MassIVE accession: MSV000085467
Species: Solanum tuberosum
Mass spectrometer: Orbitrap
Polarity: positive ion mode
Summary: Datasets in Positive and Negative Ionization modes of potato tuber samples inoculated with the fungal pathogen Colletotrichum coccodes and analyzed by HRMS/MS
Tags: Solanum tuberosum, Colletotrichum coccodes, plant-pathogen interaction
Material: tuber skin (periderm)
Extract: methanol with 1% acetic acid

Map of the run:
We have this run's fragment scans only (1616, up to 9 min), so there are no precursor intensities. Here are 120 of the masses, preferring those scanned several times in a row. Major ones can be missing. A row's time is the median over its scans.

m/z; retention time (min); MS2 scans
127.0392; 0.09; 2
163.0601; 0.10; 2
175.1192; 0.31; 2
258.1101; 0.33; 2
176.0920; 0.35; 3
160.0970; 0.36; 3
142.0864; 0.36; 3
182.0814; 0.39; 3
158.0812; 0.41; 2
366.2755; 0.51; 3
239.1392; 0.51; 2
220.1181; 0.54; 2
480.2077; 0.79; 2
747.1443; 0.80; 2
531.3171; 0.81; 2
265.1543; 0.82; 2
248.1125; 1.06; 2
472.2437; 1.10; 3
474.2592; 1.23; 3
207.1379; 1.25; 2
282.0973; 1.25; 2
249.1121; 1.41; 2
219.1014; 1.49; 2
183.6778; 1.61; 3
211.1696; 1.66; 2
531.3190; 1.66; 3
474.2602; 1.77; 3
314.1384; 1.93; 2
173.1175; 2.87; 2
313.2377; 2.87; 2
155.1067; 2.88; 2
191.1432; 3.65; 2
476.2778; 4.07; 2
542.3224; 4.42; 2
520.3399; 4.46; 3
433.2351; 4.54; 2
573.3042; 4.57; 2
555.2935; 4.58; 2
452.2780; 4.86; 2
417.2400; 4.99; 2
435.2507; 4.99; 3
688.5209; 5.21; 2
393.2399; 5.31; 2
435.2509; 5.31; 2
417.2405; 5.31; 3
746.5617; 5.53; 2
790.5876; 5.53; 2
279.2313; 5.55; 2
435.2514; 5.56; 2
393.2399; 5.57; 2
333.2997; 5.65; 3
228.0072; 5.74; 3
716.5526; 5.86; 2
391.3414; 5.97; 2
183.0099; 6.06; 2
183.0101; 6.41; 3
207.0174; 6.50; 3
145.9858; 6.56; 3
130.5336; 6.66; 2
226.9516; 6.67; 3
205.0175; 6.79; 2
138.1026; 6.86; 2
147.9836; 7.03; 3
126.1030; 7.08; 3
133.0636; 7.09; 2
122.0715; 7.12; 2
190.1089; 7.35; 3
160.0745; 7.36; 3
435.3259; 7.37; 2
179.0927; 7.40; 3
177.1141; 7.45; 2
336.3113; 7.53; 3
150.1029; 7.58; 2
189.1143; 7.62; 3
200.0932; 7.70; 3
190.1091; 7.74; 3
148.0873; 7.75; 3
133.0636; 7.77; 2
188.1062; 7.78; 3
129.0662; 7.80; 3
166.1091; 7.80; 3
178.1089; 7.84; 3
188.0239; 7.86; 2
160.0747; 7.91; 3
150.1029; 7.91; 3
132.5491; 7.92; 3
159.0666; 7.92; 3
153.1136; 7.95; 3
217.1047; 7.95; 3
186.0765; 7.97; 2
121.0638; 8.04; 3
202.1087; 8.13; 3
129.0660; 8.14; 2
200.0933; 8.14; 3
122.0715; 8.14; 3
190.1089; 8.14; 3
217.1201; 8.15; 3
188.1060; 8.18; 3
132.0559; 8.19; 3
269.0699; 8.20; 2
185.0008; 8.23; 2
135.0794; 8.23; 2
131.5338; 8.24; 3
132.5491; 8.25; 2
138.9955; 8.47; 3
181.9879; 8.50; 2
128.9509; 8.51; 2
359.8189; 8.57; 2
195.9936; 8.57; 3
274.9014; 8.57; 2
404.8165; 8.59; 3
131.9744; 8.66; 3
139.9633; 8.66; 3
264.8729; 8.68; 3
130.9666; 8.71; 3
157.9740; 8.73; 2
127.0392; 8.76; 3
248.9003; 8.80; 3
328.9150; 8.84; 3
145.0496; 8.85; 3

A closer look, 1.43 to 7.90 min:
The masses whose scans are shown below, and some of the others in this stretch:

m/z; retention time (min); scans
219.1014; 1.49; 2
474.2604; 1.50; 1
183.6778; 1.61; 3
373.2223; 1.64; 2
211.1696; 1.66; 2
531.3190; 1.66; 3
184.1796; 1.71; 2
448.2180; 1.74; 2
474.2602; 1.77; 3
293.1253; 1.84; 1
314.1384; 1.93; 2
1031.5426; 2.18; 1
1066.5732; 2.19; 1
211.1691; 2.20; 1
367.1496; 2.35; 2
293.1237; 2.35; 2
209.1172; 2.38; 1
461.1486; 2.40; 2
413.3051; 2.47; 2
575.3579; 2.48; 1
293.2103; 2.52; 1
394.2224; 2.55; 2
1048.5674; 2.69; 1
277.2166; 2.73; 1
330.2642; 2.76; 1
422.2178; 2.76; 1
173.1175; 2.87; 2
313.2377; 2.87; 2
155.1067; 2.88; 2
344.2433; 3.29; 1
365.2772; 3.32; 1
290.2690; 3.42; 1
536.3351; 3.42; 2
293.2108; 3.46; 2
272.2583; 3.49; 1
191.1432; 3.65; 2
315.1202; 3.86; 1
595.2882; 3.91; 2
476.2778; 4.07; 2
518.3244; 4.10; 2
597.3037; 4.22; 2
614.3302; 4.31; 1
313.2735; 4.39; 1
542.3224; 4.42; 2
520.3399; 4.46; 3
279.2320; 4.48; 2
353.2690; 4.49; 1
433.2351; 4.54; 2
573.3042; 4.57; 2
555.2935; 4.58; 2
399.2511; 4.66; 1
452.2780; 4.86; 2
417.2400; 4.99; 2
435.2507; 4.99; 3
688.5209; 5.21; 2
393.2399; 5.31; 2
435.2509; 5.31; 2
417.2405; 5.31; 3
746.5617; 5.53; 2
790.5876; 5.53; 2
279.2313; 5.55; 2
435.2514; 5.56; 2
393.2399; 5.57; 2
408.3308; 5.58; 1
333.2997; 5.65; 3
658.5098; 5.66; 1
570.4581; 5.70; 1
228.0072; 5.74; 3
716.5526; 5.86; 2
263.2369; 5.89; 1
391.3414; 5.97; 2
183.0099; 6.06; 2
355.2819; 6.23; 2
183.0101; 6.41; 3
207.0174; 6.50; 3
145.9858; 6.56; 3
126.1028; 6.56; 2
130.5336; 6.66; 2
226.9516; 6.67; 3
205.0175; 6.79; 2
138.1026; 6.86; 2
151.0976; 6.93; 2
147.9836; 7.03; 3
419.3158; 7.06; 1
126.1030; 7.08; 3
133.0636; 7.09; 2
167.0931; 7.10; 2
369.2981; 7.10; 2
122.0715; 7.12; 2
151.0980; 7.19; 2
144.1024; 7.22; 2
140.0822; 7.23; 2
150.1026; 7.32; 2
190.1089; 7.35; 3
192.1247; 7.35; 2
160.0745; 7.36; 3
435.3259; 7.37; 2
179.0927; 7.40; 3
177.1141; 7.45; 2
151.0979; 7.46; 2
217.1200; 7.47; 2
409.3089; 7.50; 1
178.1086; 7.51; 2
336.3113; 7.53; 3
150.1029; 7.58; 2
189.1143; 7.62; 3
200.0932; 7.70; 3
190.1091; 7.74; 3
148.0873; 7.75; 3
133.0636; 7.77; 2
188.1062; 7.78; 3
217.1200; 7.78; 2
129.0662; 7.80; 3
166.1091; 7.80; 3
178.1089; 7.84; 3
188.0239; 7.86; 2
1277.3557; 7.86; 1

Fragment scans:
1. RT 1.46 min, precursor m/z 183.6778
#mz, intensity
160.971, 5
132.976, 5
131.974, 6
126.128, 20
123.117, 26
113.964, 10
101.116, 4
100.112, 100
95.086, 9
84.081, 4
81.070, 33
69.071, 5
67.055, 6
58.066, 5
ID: Unknown.

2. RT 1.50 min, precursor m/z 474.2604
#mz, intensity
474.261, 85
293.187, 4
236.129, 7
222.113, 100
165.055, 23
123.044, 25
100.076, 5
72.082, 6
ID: [M+H]+ of C25H35N3O6, probably Di-dihydrocaffeoyl spermidine, O=C(CCc1ccc(O)c(O)c1)NCCCCNCCCNC(=O)CCc1ccc(O)c(O)c1. (p = 0.82). Class: Phenols.
Structure candidates for C25H35N3O6 [M+H]+, most likely first: 0.82 Di-dihydrocaffeoyl spermidine, O=C(CCc1ccc(O)c(O)c1)NCCCCNCCCNC(=O)CCc1ccc(O)c(O)c1; 0.06 NCCCCN(CCCNC(=O)CCc1ccc(O)c(O)c1)C(=O)CCc1ccc(O)c(O)c1; 0.03 NCCCNCCCCN(C(=O)CCc1ccc(O)c(O)c1)C(=O)CCc1ccc(O)c(O)c1; 0.03 NCCCN(CCCCNC(=O)CCc1ccc(O)c(O)c1)C(=O)CCc1ccc(O)c(O)c1; 0.06 something else
Peak formulas, by exact mass: 474.261 precursor; 293.187 C16H25N2O3+; 236.129 C13H18NO3+ (piece *CCCCNC(=O)CCc1ccc(O)c(O)c1); 222.113 C12H16NO3+ (piece *CCCNC(=O)CCc1ccc(O)c(O)c1); 165.055 C9H9O3+ (piece *C(=O)CCc1ccc(O)c(O)c1); 123.044 C7H7O2+ (piece *Cc1ccc(O)c(O)c1); 100.076 C5H10NO+; 72.082 C4H10N+

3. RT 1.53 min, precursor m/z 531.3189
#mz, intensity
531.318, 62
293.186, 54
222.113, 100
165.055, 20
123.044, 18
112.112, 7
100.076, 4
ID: [M+H]+ of C28H42N4O6, probably Kukoamine A, O=C(CCc1ccc(O)c(O)c1)NCCCNCCCCNCCCNC(=O)CCc1ccc(O)c(O)c1. (p = 0.82). Class: Phenols.
Structure candidates for C28H42N4O6 [M+H]+, most likely first: 0.82 Kukoamine A, O=C(CCc1ccc(O)c(O)c1)NCCCNCCCCNCCCNC(=O)CCc1ccc(O)c(O)c1; 0.14 Kukoamine B, NCCCN(CCCCNCCCNC(=O)CCc1ccc(O)c(O)c1)C(=O)CCc1ccc(O)c(O)c1; 0.04 something else
Peak formulas, by exact mass: 531.318 precursor; 293.186 C16H25N2O3+ (piece *CCCCNCCCNC(=O)CCc1ccc(O)c(O)c1); 222.113 C12H16NO3+ (piece *CCCNC(=O)CCc1ccc(O)c(O)c1); 165.055 C9H9O3+ (piece *C(=O)CCc1ccc(O)c(O)c1); 123.044 C7H7O2+ (piece *Cc1ccc(O)c(O)c1); 112.112 C7H14N+; 100.076 C5H10NO+

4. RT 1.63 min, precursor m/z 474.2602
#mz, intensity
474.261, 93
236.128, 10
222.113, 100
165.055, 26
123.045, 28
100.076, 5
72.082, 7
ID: [M+H]+ of C25H35N3O6, probably Di-dihydrocaffeoyl spermidine, O=C(CCc1ccc(O)c(O)c1)NCCCCNCCCNC(=O)CCc1ccc(O)c(O)c1. (p = 0.82). Class: Phenols.
Structure candidates for C25H35N3O6 [M+H]+, most likely first: 0.82 Di-dihydrocaffeoyl spermidine, O=C(CCc1ccc(O)c(O)c1)NCCCCNCCCNC(=O)CCc1ccc(O)c(O)c1; 0.06 NCCCCN(CCCNC(=O)CCc1ccc(O)c(O)c1)C(=O)CCc1ccc(O)c(O)c1; 0.03 NCCCNCCCCN(C(=O)CCc1ccc(O)c(O)c1)C(=O)CCc1ccc(O)c(O)c1; 0.03 NCCCN(CCCCNC(=O)CCc1ccc(O)c(O)c1)C(=O)CCc1ccc(O)c(O)c1; 0.06 something else
Peak formulas, by exact mass: 474.261 precursor; 236.128 C13H18NO3+ (piece *CCCCNC(=O)CCc1ccc(O)c(O)c1); 222.113 C12H16NO3+ (piece *CCCNC(=O)CCc1ccc(O)c(O)c1); 165.055 C9H9O3+ (piece *C(=O)CCc1ccc(O)c(O)c1); 123.045 C7H7O2+ (piece *Cc1ccc(O)c(O)c1); 100.076 C5H10NO+; 72.082 C4H10N+

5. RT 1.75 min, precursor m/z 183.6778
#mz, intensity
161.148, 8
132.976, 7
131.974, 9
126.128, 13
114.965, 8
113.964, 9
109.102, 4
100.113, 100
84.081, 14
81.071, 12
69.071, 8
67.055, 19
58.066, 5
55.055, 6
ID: Not annotated.

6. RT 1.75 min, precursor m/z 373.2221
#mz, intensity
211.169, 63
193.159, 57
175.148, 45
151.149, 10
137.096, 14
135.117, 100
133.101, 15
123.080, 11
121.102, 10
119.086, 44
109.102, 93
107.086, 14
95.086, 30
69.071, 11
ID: Likely formula C19H32O7 ([M+H]+, ion C19H33O7+). (p = 0.97). Class: Fatty Acyls.
Structure candidates for C19H32O7 [M+H]+, most likely first: 0.12 CC1=CC(=O)CC(C)(C)C1CCC(C)OC1OC(CO)C(O)C(O)C1O; 0.88 something else
Peak formulas, by exact mass: 211.169 C13H23O2+; 193.159 C13H21O+; 175.148 C13H19+; 151.149 C11H19+; 137.096 C9H13O+; 135.117 C10H15+; 133.101 C10H13+; 123.080 C8H11O+; 121.102 C9H13+; 119.086 C9H11+; 109.102 C8H13+; 107.086 C8H11+; 95.086 C7H11+; 69.071 C5H9+

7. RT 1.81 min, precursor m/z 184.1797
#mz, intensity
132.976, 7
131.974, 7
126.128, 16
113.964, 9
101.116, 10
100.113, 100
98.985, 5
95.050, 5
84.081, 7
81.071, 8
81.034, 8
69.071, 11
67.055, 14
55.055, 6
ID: Fragments with one fitting formula: 126.128 C8H16N+, 100.113 C6H14N+, 84.081 C5H10N+, 81.071 C6H9+, 69.071 C5H9+, 67.055 C5H7+.

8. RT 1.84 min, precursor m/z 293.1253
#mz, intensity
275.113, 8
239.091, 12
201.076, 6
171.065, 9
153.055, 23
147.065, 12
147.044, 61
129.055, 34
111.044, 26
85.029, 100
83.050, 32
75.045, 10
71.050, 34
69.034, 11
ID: Candidate ion formulas, none certain: C13H17N4O4+, score 0.74. If right, neutral C13H16N4O4, [M+H]+. Assuming C13H17N4O4+: peaks explained: 275.113 C13H15N4O3+, 171.065 C8H11O4+, 153.055 C8H9O3+, 147.065 C6H11O4+, 147.044 C9H7O2+, 129.055 C6H9O3+, 111.044 C6H7O2+, 85.029 C4H5O2+, 83.050 C5H7O+, 75.045 C3H7O2+, 71.050 C4H7O+, 69.034 C4H5O+.

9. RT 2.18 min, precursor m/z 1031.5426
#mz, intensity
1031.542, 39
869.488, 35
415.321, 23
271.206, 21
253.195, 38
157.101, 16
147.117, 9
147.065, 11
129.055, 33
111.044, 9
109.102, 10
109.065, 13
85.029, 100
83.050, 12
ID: Composition C51H83O21+; not identified further. (p = 1.00). Class: Steroids and steroid derivatives.
Peak formulas, by exact mass: 1031.542 precursor; 869.488 C45H73O16+; 415.321 C27H43O3+; 271.206 C19H27O+; 253.195 C19H25+; 157.101 C12H13+; 147.117 C11H15+; 147.065 C6H11O4+; 129.055 C6H9O3+; 111.044 C6H7O2+; 109.102 C8H13+; 109.065 C7H9O+; 85.029 C4H5O2+; 83.050 C5H7O+

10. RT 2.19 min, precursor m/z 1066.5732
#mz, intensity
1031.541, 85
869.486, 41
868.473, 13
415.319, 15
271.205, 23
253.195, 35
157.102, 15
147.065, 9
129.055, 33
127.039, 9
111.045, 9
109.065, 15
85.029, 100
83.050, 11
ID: Composition C51H86NO22+; not identified further. (p = 0.91) Class: Steroids and steroid derivatives. The selected precursor is its M+2 isotope peak.

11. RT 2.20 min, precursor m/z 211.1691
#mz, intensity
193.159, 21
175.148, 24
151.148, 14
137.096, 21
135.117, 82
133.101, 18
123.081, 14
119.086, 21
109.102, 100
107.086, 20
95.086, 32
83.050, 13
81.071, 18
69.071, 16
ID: Likely formula C13H22O2 ([M+H]+, ion C13H23O2+). (p = 0.83).
Peak formulas, by exact mass: 193.159 C13H21O+ loss of H2O; 175.148 C13H19+ loss of 2 H2O; 151.148 C11H19+ loss of C2H4O2; 137.096 C9H13O+ loss of C4H10O; 135.117 C10H15+ loss of C3H8O2; 133.101 C10H13+; 123.081 C8H11O+ loss of C5H12O; 109.102 C8H13+; 107.086 C8H11+; 95.086 C7H11+; 83.050 C5H7O+; 81.071 C6H9+; 69.071 C5H9+

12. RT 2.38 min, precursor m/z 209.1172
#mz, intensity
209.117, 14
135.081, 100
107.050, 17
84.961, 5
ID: Composition C12H17O3+; not identified further. (p = 0.99).
Peak formulas, by exact mass: 209.117 precursor; 135.081 C9H11O+ loss of C3H6O2; 107.050 C7H7O+

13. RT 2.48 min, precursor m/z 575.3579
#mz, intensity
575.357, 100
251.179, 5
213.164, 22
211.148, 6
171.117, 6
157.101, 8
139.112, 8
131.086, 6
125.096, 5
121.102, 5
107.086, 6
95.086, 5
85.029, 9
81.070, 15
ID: Composition C33H51O8+; not identified further. (p = 0.93).
Structure candidates, most likely first: 0.07 floribundasaponin A, CC1CCC2(OC1)OC1CC3C4CC=C5CC(OC6OC(CO)C(O)C(O)C6O)CCC5(C)C4CCC3(C)C1(O)C2C as [M+H-H2O]+; 0.03 CC1=C(CCC(C)COC2OC(CO)C(O)C(O)C2O)OC2CC3C4CCC5=CC(=O)CCC5(C)C4CCC3(C)C12 as [M+H]+; 0.03 CC1CCC2(OC1)OC1C=C3C4CC=C5CC(OC6OC(CO)C(O)C(O)C6O)CCC5(C)C4CCC3(C)C1C2C as [M+H]+ (in silico); 0.87 something else
Peak formulas, by exact mass: 575.357 precursor; 251.179 C19H23+; 213.164 C16H21+; 211.148 C16H19+; 171.117 C13H15+; 157.101 C12H13+; 139.112 C9H15O+; 131.086 C10H11+; 125.096 C8H13O+; 121.102 C9H13+; 107.086 C8H11+; 95.086 C7H11+; 85.029 C4H5O2+; 81.070 C6H9+

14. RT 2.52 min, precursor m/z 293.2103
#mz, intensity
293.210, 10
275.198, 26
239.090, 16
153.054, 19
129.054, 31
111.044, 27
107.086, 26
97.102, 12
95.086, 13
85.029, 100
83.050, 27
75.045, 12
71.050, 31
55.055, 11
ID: Composition C18H29O3+; not identified further. (p = 1.00).
Peak formulas, by exact mass: 293.210 precursor; 153.054 C8H9O3+; 129.054 C6H9O3+; 111.044 C6H7O2+; 107.086 C8H11+; 97.102 C7H13+; 95.086 C7H11+; 85.029 C4H5O2+; 83.050 C5H7O+; 75.045 C3H7O2+; 71.050 C4H7O+; 55.055 C4H7+

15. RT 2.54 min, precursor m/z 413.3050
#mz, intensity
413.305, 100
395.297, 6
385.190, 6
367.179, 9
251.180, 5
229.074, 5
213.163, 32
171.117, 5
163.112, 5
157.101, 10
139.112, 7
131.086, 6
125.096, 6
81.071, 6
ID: Composition C27H41O3+; not identified further. (p = 0.98).
Peak formulas, by exact mass: 413.305 precursor; 395.297 C27H39O2+ loss of H2O; 251.180 C19H23+; 213.163 C16H21+; 171.117 C13H15+; 163.112 C11H15O+; 157.101 C12H13+; 139.112 C9H15O+; 131.086 C10H11+; 125.096 C8H13O+; 81.071 C6H9+

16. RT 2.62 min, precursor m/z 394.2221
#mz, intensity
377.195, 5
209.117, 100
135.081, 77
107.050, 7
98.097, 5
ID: [M+NH4]+ of C21H28O6: Bisphenol A bis(2,3-dihydroxypropyl) ether, CC(C)(c1ccc(OCC(O)CO)cc1)c1ccc(OCC(O)CO)cc1. (p = 0.93). Class: Benzene and substituted derivatives.
Structure candidates for C21H28O6 [M+NH4]+, most likely first: 0.93 Bisphenol A bis(2,3-dihydroxypropyl) ether, CC(C)(c1ccc(OCC(O)CO)cc1)c1ccc(OCC(O)CO)cc1; 0.07 something else
Peak formulas, by exact mass: 377.195 C21H29O6+ loss of NH3; 209.117 C12H17O3+ (piece *C(C)(C)c1ccc(OCC(O)CO)cc1); 135.081 C9H11O+; 107.050 C7H7O+

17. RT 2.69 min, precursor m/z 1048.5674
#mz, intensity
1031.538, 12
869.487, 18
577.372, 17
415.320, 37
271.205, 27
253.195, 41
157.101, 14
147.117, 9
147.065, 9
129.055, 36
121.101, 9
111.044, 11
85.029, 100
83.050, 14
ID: Pseudoprotodioscin, CC1=C(CCC(C)COC2OC(CO)C(O)C(O)C2O)OC2CC3C4CC=C5CC(OC6OC(CO)C(OC7OC(C)C(O)C(O)C7O)C(O)C6OC6OC(C)C(O)C(O)C6O)CCC5(C)C4CCC3(C)C12 or a close isomer (C51H82O21, [M+NH4]+). (p = 0.91). Class: Steroids and steroid derivatives.
Structure candidates for C51H82O21 [M+NH4]+, most likely first: 0.19 Pseudoprotodioscin, CC1=C(CCC(C)COC2OC(CO)C(O)C(O)C2O)OC2CC3C4CC=C5CC(OC6OC(CO)C(OC7OC(C)C(O)C(O)C7O)C(O)C6OC6OC(C)C(O)C(O)C6O)CCC5(C)C4CCC3(C)C12; 0.06 CC1=C(CCC(C)COC2OC(CO)C(O)C(O)C2O)OC2CC3C4CC=C5CC(OC6OC(CO)C(O)C(OC7OC(C)C(O)C(O)C7O)C6OC6OC(C)C(O)C(O)C6O)CCC5(C)C4CCC3(C)C12; 0.05 CC1=C(CCC(C)COC2C(O)OC(CO)C(O)C2O)OC2CC3C4CC=C5CC(OC6OC(CO)C(OC7OC(C)C(O)C(O)C7O)C(O)C6OC6OC(C)C(O)C(O)C6O)CCC5(C)C4CCC3(C)C12; 0.70 something else
Peak formulas, by exact mass: 577.372 C33H53O8+; 415.320 C27H43O3+; 253.195 C19H25+; 157.101 C12H13+; 147.117 C11H15+; 147.065 C6H11O4+; 129.055 C6H9O3+; 121.101 C9H13+; 111.044 C6H7O2+; 85.029 C4H5O2+; 83.050 C5H7O+

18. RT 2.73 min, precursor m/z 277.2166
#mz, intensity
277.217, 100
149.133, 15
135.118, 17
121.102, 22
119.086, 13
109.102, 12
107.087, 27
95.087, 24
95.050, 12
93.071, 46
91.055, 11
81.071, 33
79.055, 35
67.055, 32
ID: Composition C18H29O2+; not identified further. (p = 1.00).
Peak formulas, by exact mass: 277.217 precursor; 149.133 C11H17+; 135.118 C10H15+; 121.102 C9H13+; 119.086 C9H11+; 109.102 C8H13+; 107.087 C8H11+; 95.087 C7H11+; 95.050 C6H7O+; 93.071 C7H9+; 91.055 C7H7+; 81.071 C6H9+; 79.055 C6H7+; 67.055 C5H7+

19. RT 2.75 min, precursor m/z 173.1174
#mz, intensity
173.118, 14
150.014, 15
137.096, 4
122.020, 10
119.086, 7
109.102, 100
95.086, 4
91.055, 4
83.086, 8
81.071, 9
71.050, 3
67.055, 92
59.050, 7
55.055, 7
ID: Composition C9H17O3+; not identified further. (p = 1.00).
Peak formulas, by exact mass: 173.118 precursor; 119.086 C9H11+ loss of 3 H2O; 109.102 C8H13+ loss of CH2O2 + H2O; 95.086 C7H11+ loss of C2H6O3; 91.055 C7H7+; 83.086 C6H11+ loss of C3H6O3; 81.071 C6H9+ loss of C3H8O3; 67.055 C5H7+; 59.050 C3H7O+; 55.055 C4H7+

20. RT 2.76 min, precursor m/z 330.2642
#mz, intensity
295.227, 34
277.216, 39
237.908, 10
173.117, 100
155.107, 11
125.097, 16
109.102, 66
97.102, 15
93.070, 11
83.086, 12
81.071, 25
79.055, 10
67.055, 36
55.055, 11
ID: Likely formula C18H32O4 ([M+NH4]+, ion C18H36NO4+). (p = 0.95).
Peak formulas, by exact mass: 295.227 C18H31O3+ loss of H2O + NH3; 277.216 C18H29O2+ loss of 2 H2O + NH3; 173.117 C9H17O3+; 155.107 C9H15O2+; 125.097 C8H13O+; 109.102 C8H13+; 97.102 C7H13+; 93.070 C7H9+; 83.086 C6H11+; 81.071 C6H9+; 79.055 C6H7+; 67.055 C5H7+; 55.055 C4H7+

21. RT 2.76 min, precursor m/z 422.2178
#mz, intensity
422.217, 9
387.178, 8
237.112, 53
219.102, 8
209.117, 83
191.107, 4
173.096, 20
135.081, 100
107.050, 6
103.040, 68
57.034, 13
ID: Likely formula C22H28O7 ([M+NH4]+, ion C22H32NO7+). (p = 0.99). Class: Benzene and substituted derivatives.
Structure candidates for C22H28O7 [M+NH4]+, most likely first: 0.19 CC(C)(c1ccc(OCC(O)CO)cc1)c1ccc(OCC(O)COC=O)cc1 (in silico); 0.03 CC(C)(c1ccc(OCC(O)CO)cc1)c1ccc(OCC(CO)OC=O)cc1 (in silico); 0.78 something else
Peak formulas, by exact mass: 422.217 precursor; 237.112 C13H17O4+; 219.102 C13H15O3+; 209.117 C12H17O3+; 191.107 C12H15O2+; 173.096 C12H13O+; 135.081 C9H11O+; 107.050 C7H7O+; 103.040 C4H7O3+; 57.034 C3H5O+

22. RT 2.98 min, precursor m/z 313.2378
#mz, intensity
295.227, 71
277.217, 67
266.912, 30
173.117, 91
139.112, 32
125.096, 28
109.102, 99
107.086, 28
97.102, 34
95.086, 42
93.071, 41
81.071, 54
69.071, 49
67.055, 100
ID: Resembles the [M+H]+ spectrum of FA 18:2;O (m/z 297.2424); the precursor differs by +O. Likely C18H32O4, observed as [M+H]+. Treat the relationship as a lead only.
Peak formulas, by exact mass: 295.227 C18H31O3+ loss of H2O; 277.217 C18H29O2+ loss of 2 H2O; 139.112 C9H15O+; 125.096 C8H13O+; 109.102 C8H13+; 107.086 C8H11+; 97.102 C7H13+; 95.086 C7H11+; 93.071 C7H9+; 81.071 C6H9+; 69.071 C5H9+; 67.055 C5H7+

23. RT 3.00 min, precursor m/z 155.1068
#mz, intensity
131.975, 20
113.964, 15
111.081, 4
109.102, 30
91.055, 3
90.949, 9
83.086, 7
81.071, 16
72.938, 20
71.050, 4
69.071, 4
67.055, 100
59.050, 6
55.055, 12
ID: Composition C9H15O2+; not identified further. (p = 1.00).
Peak formulas, by exact mass: 111.081 C7H11O+ loss of C2H4O; 109.102 C8H13+ loss of CH2O2; 83.086 C6H11+ loss of C3H4O2; 81.071 C6H9+ loss of C3H6O2; 71.050 C4H7O+ loss of C5H8O; 67.055 C5H7+ loss of C4H8O2; 59.050 C3H7O+ loss of C6H8O; 55.055 C4H7+

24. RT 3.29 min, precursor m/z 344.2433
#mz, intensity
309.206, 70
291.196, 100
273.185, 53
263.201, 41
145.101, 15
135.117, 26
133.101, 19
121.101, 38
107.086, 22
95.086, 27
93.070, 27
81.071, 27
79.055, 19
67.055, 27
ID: Likely formula C18H30O5 ([M+NH4]+, ion C18H34NO5+). (p = 0.97).
Peak formulas, by exact mass: 309.206 C18H29O4+ loss of H2O + NH3; 291.196 C18H27O3+ loss of 2 H2O + NH3; 273.185 C18H25O2+; 263.201 C17H27O2+; 145.101 C11H13+; 135.117 C10H15+; 133.101 C10H13+; 121.101 C9H13+; 107.086 C8H11+; 95.086 C7H11+; 93.070 C7H9+; 81.071 C6H9+; 79.055 C6H7+; 67.055 C5H7+

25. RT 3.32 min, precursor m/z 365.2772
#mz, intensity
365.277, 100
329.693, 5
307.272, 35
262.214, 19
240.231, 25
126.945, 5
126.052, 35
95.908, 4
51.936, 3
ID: Lauramidopropyl betaine, CCCCCCCCCCCC(=O)NCCC[N+](C)(C)CC(=O)[O-] or a close isomer (C19H38N2O3, [M+Na]+). (p = 0.93). Class: Carboxylic acids and derivatives.
Peak formulas, by exact mass: 365.277 precursor; 307.272 C17H36N2NaO+ loss of C2H2O2; 262.214 C15H29NNaO+; 126.052 C4H9NNaO2+

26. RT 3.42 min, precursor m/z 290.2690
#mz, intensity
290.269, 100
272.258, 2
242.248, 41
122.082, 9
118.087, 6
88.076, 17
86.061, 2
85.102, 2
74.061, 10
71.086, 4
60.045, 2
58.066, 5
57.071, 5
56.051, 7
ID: Composition C16H36NO3+; not identified further. (p = 0.99). Class: Organonitrogen compounds.
Peak formulas, by exact mass: 290.269 precursor; 272.258 C16H34NO2+ loss of H2O; 242.248 C15H32NO+ loss of CH4O2; 122.082 C4H12NO3+; 118.087 C5H12NO2+; 88.076 C4H10NO+; 86.061 C4H8NO+; 85.102 C6H13+; 74.061 C3H8NO+; 71.086 C5H11+; 60.045 C2H6NO+; 58.066 C3H8N+; 57.071 C4H9+; 56.051 C3H6N+

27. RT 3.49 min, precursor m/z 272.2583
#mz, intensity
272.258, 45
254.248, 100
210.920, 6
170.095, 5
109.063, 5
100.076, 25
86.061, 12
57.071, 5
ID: Likely formula C16H33NO2 ([M+H]+, ion C16H34NO2+). (p = 0.80).
Structure candidates for C16H33NO2 [M+H]+, most likely first: 0.11 CCCCCCCCCCCCN1CCOC(O)C1 (in silico); 0.89 something else
Peak formulas, by exact mass: 272.258 precursor; 254.248 C16H32NO+ loss of H2O; 100.076 C5H10NO+; 86.061 C4H8NO+; 57.071 C4H9+

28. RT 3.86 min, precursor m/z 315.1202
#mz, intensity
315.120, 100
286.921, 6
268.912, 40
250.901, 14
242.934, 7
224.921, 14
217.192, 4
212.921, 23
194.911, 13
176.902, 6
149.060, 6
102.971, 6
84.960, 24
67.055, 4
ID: Best ion formula, uncertain: C16H20NaO5+. This ion alone may not settle the call. Much of the strong signal is not assigned to this ion.

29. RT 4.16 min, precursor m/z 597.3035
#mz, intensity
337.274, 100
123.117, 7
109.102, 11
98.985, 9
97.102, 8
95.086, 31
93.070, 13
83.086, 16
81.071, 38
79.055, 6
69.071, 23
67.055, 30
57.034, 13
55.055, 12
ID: A weak lead: LPI 18:2, C27H49O12P, [M+H]+. (p = 0.65).
Peak formulas, by exact mass: 337.274 C21H37O3+; 123.117 C9H15+; 109.102 C8H13+; 98.985 H4O4P+; 97.102 C7H13+; 95.086 C7H11+; 93.070 C7H9+; 83.086 C6H11+; 81.071 C6H9+; 79.055 C6H7+; 69.071 C5H9+; 67.055 C5H7+; 57.034 C3H5O+; 55.055 C4H7+

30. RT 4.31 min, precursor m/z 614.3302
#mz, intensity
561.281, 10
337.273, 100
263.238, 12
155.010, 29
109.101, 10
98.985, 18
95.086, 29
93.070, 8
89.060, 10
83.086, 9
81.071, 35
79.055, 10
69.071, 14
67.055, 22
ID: Appears at about the same time as scan 29, and the two masses fit one molecule, C27H49O12P, as [M+H]+ there and [M+NH4]+ here. A weak lead: LPI 18:2, C27H49O12P, [M+NH4]+. (p = 0.62).
Peak formulas, by exact mass: 561.281 C27H46O10P+ loss of 2 H2O + NH3; 337.273 C21H37O3+; 263.238 C18H31O+; 155.010 C3H8O5P+; 109.101 C8H13+; 98.985 H4O4P+; 95.086 C7H11+; 93.070 C7H9+; 89.060 C4H9O2+; 83.086 C6H11+; 81.071 C6H9+; 79.055 C6H7+; 69.071 C5H9+; 67.055 C5H7+

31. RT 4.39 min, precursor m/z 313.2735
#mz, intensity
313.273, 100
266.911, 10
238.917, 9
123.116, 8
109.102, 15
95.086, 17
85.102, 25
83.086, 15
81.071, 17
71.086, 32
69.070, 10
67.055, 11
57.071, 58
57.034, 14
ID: Composition C19H37O3+; not identified further. (p = 1.00). Class: Glycerolipids.
Peak formulas, by exact mass: 313.273 precursor; 123.116 C9H15+; 109.102 C8H13+; 95.086 C7H11+; 85.102 C6H13+; 83.086 C6H11+; 81.071 C6H9+; 71.086 C5H11+; 69.070 C5H9+; 67.055 C5H7+; 57.071 C4H9+; 57.034 C3H5O+

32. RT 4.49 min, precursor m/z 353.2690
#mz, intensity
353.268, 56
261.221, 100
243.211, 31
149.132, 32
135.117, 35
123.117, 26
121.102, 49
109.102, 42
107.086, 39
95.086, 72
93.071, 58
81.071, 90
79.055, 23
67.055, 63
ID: Composition C21H37O4+; not identified further. (p = 1.00). Class: Fatty Acyls.
Peak formulas, by exact mass: 353.268 precursor; 261.221 C18H29O+ loss of C3H8O3; 243.211 C18H27+; 149.132 C11H17+; 135.117 C10H15+; 123.117 C9H15+; 121.102 C9H13+; 109.102 C8H13+; 107.086 C8H11+; 95.086 C7H11+; 93.071 C7H9+; 81.071 C6H9+; 79.055 C6H7+; 67.055 C5H7+

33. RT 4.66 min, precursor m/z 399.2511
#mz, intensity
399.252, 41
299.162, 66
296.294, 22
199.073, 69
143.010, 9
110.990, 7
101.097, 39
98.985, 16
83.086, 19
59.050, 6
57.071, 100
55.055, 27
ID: Composition C18H40O7P+; not identified further. (p = 1.00). Class: Organic phosphoric acids and derivatives.
Peak formulas, by exact mass: 399.252 precursor; 299.162 C12H28O6P+; 199.073 C6H16O5P+; 143.010 C2H8O5P+; 101.097 C6H13O+; 98.985 H4O4P+; 83.086 C6H11+; 59.050 C3H7O+; 57.071 C4H9+; 55.055 C4H7+

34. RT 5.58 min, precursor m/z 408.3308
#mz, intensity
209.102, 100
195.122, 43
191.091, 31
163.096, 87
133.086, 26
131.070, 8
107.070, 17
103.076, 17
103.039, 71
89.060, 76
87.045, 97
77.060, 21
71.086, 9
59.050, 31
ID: Likely formula C21H42O6 ([M+NH4]+, ion C21H46NO6+). (p = 0.94).
Peak formulas, by exact mass: 209.102 C8H17O6+; 195.122 C8H19O5+; 163.096 C7H15O4+; 131.070 C6H11O3+; 107.070 C4H11O3+; 103.076 C5H11O2+; 103.039 C4H7O3+; 87.045 C4H7O2+; 77.060 C3H9O2+; 71.086 C5H11+; 59.050 C3H7O+

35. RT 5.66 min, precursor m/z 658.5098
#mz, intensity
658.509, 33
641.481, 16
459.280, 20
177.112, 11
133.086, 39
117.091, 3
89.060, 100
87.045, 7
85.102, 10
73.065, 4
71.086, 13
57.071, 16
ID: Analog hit: Polidocanol | CCCCCCCCCCCCOCCOCCOCCOCCOCCOCCOCCOCCOCCO | [M+NH4]+ | delta +58.0419 | +C3H6O. Likely C33H68O11, observed as [M+NH4]+. The formula is firmer than the structure.
Peak formulas, by exact mass: 658.509 precursor; 177.112 C8H17O4+; 133.086 C6H13O3+; 117.091 C6H13O2+; 89.060 C4H9O2+; 87.045 C4H7O2+; 85.102 C6H13+; 73.065 C4H9O+; 71.086 C5H11+; 57.071 C4H9+

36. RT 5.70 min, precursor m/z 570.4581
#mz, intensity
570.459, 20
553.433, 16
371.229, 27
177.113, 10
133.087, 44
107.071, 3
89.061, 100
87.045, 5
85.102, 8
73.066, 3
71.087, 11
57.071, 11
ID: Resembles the [M+NH4]+ spectrum of Polidocanol (CCCCCCCCCCCCOCCOCCOCCOCCOCCOCCOCCOCCOCCO, m/z 600.4681); the precursor differs by -CH2O. Likely C29H60O9, observed as [M+NH4]+. Treat the relationship as a lead only.
Peak formulas, by exact mass: 570.459 precursor; 553.433 C29H61O9+ loss of NH3; 177.113 C8H17O4+; 133.087 C6H13O3+; 107.071 C4H11O3+; 89.061 C4H9O2+; 87.045 C4H7O2+; 85.102 C6H13+; 73.066 C4H9O+; 71.087 C5H11+

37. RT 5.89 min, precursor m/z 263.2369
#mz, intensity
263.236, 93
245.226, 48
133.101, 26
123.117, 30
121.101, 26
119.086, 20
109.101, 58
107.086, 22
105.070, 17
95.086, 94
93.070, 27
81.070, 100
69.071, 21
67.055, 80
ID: Composition C18H31O+; not identified further. (p = 1.00). Class: Fatty Acyls.
Peak formulas, by exact mass: 263.236 precursor; 245.226 C18H29+ loss of H2O; 133.101 C10H13+; 123.117 C9H15+; 121.101 C9H13+; 119.086 C9H11+; 109.101 C8H13+; 107.086 C8H11+; 105.070 C8H9+; 95.086 C7H11+; 93.070 C7H9+; 81.070 C6H9+; 69.071 C5H9+; 67.055 C5H7+

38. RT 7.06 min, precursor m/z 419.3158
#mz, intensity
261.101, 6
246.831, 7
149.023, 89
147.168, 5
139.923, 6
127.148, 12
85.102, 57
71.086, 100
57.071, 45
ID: Formula only (level 4): C26H42O4, [M+H]+.
Peak formulas, by exact mass: 149.023 C8H5O3+; 127.148 C9H19+; 85.102 C6H13+; 71.086 C5H11+; 57.071 C4H9+

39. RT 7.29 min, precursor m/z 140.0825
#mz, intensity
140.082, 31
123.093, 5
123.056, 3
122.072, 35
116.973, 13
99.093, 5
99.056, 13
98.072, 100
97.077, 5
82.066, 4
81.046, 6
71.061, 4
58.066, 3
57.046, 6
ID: Likely formula C6H9N3O ([M+H]+, ion C6H10N3O+). (p = 0.84).
Peak formulas, by exact mass: 140.082 precursor; 122.072 C6H8N3+ loss of H2O; 99.056 C4H7N2O+ loss of C2H3N; 98.072 C4H8N3+ loss of C2H2O; 97.077 C5H9N2+ loss of HNCO; 82.066 C5H8N+ loss of CH2N2O; 81.046 C4H5N2+ loss of C2H5NO; 71.061 C3H7N2+ loss of C3H3NO

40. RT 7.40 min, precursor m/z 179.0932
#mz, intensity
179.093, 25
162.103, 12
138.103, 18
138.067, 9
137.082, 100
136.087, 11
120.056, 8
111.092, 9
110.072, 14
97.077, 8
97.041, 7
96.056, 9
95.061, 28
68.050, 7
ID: Composition C8H11N4O+; not identified further. (p = 0.96).
Peak formulas, by exact mass: 179.093 precursor; 138.067 C6H8N3O+ loss of C2H3N; 137.082 C6H9N4+ loss of C2H2O; 136.087 C7H10N3+ loss of HNCO; 120.056 C6H6N3+ loss of C2H5NO; 111.092 C6H11N2+ loss of C2N2O; 110.072 C5H8N3+ loss of C3H3NO; 97.077 C5H9N2+ loss of C3H2N2O; 97.041 C4H5N2O+ loss of C4H6N2; 96.056 C4H6N3+ loss of C4H5NO; 95.061 C5H7N2+ loss of C3H4N2O; 68.050 C4H6N+

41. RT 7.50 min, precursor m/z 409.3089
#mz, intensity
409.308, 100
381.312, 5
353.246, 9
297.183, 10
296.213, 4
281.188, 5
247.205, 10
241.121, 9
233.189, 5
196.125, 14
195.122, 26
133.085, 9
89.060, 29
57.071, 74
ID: Losses from the precursor: C4H8 to 353.246. Fragments with one fitting formula: 89.060 C4H9O2+, 57.071 C4H9+.

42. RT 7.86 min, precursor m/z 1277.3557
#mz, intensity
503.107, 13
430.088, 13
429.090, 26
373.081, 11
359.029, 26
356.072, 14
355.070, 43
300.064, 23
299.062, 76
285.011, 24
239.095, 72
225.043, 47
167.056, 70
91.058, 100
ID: Likely siloxane background ion. (p = 0.95)

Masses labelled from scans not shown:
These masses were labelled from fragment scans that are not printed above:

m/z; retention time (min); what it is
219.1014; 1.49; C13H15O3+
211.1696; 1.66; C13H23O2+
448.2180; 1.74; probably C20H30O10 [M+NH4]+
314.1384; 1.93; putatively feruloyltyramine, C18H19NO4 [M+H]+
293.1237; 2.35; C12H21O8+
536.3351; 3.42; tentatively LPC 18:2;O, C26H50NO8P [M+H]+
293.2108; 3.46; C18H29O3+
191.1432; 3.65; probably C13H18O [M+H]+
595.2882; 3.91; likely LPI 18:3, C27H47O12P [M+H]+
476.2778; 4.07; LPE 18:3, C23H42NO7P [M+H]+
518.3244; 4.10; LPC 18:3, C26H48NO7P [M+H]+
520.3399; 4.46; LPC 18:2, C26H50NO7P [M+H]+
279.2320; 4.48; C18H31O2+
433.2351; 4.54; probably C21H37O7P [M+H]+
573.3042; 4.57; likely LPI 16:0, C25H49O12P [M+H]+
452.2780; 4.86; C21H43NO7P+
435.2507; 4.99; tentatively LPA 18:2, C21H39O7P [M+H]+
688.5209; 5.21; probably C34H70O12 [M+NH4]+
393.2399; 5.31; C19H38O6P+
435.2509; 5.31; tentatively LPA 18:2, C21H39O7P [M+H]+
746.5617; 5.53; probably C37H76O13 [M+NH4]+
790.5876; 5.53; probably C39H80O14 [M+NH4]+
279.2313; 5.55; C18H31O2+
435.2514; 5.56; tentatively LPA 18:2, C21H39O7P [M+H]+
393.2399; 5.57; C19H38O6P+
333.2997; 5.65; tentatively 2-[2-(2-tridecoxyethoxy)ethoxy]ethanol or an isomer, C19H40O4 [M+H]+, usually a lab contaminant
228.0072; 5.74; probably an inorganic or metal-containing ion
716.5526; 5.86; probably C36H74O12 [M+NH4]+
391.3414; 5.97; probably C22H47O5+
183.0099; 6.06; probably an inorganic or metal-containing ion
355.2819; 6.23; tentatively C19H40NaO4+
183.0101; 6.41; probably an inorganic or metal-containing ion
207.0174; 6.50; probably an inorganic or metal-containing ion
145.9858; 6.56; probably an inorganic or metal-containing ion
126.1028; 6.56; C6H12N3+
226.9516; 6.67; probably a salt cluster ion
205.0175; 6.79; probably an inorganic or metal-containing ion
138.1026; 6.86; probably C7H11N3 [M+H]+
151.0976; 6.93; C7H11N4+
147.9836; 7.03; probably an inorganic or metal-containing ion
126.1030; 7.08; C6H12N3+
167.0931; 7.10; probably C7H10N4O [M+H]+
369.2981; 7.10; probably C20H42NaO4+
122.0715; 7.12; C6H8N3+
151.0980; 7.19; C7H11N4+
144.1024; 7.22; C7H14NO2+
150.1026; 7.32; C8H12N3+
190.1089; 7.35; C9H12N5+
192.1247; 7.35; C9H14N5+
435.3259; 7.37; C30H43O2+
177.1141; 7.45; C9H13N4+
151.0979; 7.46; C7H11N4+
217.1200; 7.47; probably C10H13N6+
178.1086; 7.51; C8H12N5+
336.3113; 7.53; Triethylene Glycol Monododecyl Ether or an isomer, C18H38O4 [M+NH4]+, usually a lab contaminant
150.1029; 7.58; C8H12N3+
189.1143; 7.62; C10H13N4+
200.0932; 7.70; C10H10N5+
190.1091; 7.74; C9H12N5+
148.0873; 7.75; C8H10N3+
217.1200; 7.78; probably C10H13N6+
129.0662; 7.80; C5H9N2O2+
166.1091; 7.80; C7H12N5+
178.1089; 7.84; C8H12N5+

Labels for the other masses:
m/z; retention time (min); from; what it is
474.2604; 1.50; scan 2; likely Di-dihydrocaffeoyl spermidine, C25H35N3O6 [M+H]+
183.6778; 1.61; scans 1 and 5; not assigned
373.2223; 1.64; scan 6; probably C19H32O7 [M+H]+
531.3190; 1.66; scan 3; likely Kukoamine A, C28H42N4O6 [M+H]+
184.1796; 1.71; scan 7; not assigned
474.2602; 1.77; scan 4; likely Di-dihydrocaffeoyl spermidine, C25H35N3O6 [M+H]+
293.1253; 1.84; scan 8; not assigned
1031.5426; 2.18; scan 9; C51H83O21+
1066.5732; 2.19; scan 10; perhaps an isotope peak of C51H86NO22+
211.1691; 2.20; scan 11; probably C13H22O2 [M+H]+
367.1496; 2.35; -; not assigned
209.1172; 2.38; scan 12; C12H17O3+
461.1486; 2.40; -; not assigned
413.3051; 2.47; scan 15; C27H41O3+
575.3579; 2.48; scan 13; C33H51O8+
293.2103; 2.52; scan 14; C18H29O3+
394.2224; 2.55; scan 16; Bisphenol A bis(2,3-dihydroxypropyl) ether, C21H28O6 [M+NH4]+, usually a lab contaminant
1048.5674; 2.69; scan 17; Pseudoprotodioscin or an isomer, C51H82O21 [M+NH4]+
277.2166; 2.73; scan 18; C18H29O2+
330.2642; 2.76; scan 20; probably C18H32O4 [M+NH4]+
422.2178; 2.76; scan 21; probably C22H28O7 [M+NH4]+
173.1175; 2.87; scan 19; C9H17O3+
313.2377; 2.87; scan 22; probably C18H32O4 [M+H]+
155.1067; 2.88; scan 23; C9H15O2+
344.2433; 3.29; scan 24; probably C18H30O5 [M+NH4]+
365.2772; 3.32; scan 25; Lauramidopropyl betaine or an isomer, C19H38N2O3 [M+Na]+, usually a lab contaminant
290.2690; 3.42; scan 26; C16H36NO3+
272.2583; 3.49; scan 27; probably C16H33NO2 [M+H]+
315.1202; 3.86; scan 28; tentatively C16H20NaO5+ (the spectrum may be mixed)
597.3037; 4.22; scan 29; tentatively LPI 18:2, C27H49O12P [M+H]+
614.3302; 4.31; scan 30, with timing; probably [M+NH4]+ of the molecule that gives 597.3037 (tentatively LPI 18:2)
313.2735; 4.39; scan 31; C19H37O3+
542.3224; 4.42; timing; probably [M+Na]+ of the molecule that gives 520.3399 (LPC 18:2)
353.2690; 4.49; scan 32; C21H37O4+
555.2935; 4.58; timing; probably [M+H-H2O]+ of the molecule that gives 573.3042 (likely LPI 16:0)
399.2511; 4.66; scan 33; C18H40O7P+
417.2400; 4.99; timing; probably [M+H-H2O]+ of the molecule that gives 435.2507 (tentatively LPA 18:2)
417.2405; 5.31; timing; probably [M+H-H2O]+ of the molecule that gives 435.2509 (tentatively LPA 18:2)
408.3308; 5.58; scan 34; probably C21H42O6 [M+NH4]+
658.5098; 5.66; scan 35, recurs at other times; probably C33H68O11 [M+NH4]+ (perhaps background, or a peak's tail)
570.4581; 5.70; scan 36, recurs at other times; probably C29H60O9 [M+NH4]+ (perhaps background, or a peak's tail)
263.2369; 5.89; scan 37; C18H31O+
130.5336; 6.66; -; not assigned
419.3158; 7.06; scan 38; probably C26H42O4 [M+H]+
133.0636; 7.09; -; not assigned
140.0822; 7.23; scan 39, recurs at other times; probably C6H9N3O [M+H]+ (perhaps background, or a peak's tail)
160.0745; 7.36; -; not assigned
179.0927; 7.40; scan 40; C8H11N4O+
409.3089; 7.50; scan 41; not assigned
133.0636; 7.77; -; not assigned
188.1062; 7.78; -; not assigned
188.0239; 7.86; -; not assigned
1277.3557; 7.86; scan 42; probably a siloxane background ion

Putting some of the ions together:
- At 4.22 min, 2 masses probably come from one molecule, tentatively LPI 18:2 (C27H49O12P): 597.3037 [M+H]+ and 614.3302 [M+NH4]+.
- At 4.46 min, 2 masses probably come from one molecule, LPC 18:2 (C26H50NO7P): 520.3399 [M+H]+ and 542.3224 [M+Na]+.
- At 4.57 min, 2 masses probably come from one molecule, likely LPI 16:0 (C25H49O12P): 573.3042 [M+H]+ and 555.2935 [M+H-H2O]+.
- At 4.99 min, 2 masses probably come from one molecule, tentatively LPA 18:2 (C21H39O7P): 435.2507 [M+H]+ and 417.2400 [M+H-H2O]+.
- At 5.31 min, 2 masses probably come from one molecule, tentatively LPA 18:2 (C21H39O7P): 435.2509 [M+H]+ and 417.2405 [M+H-H2O]+.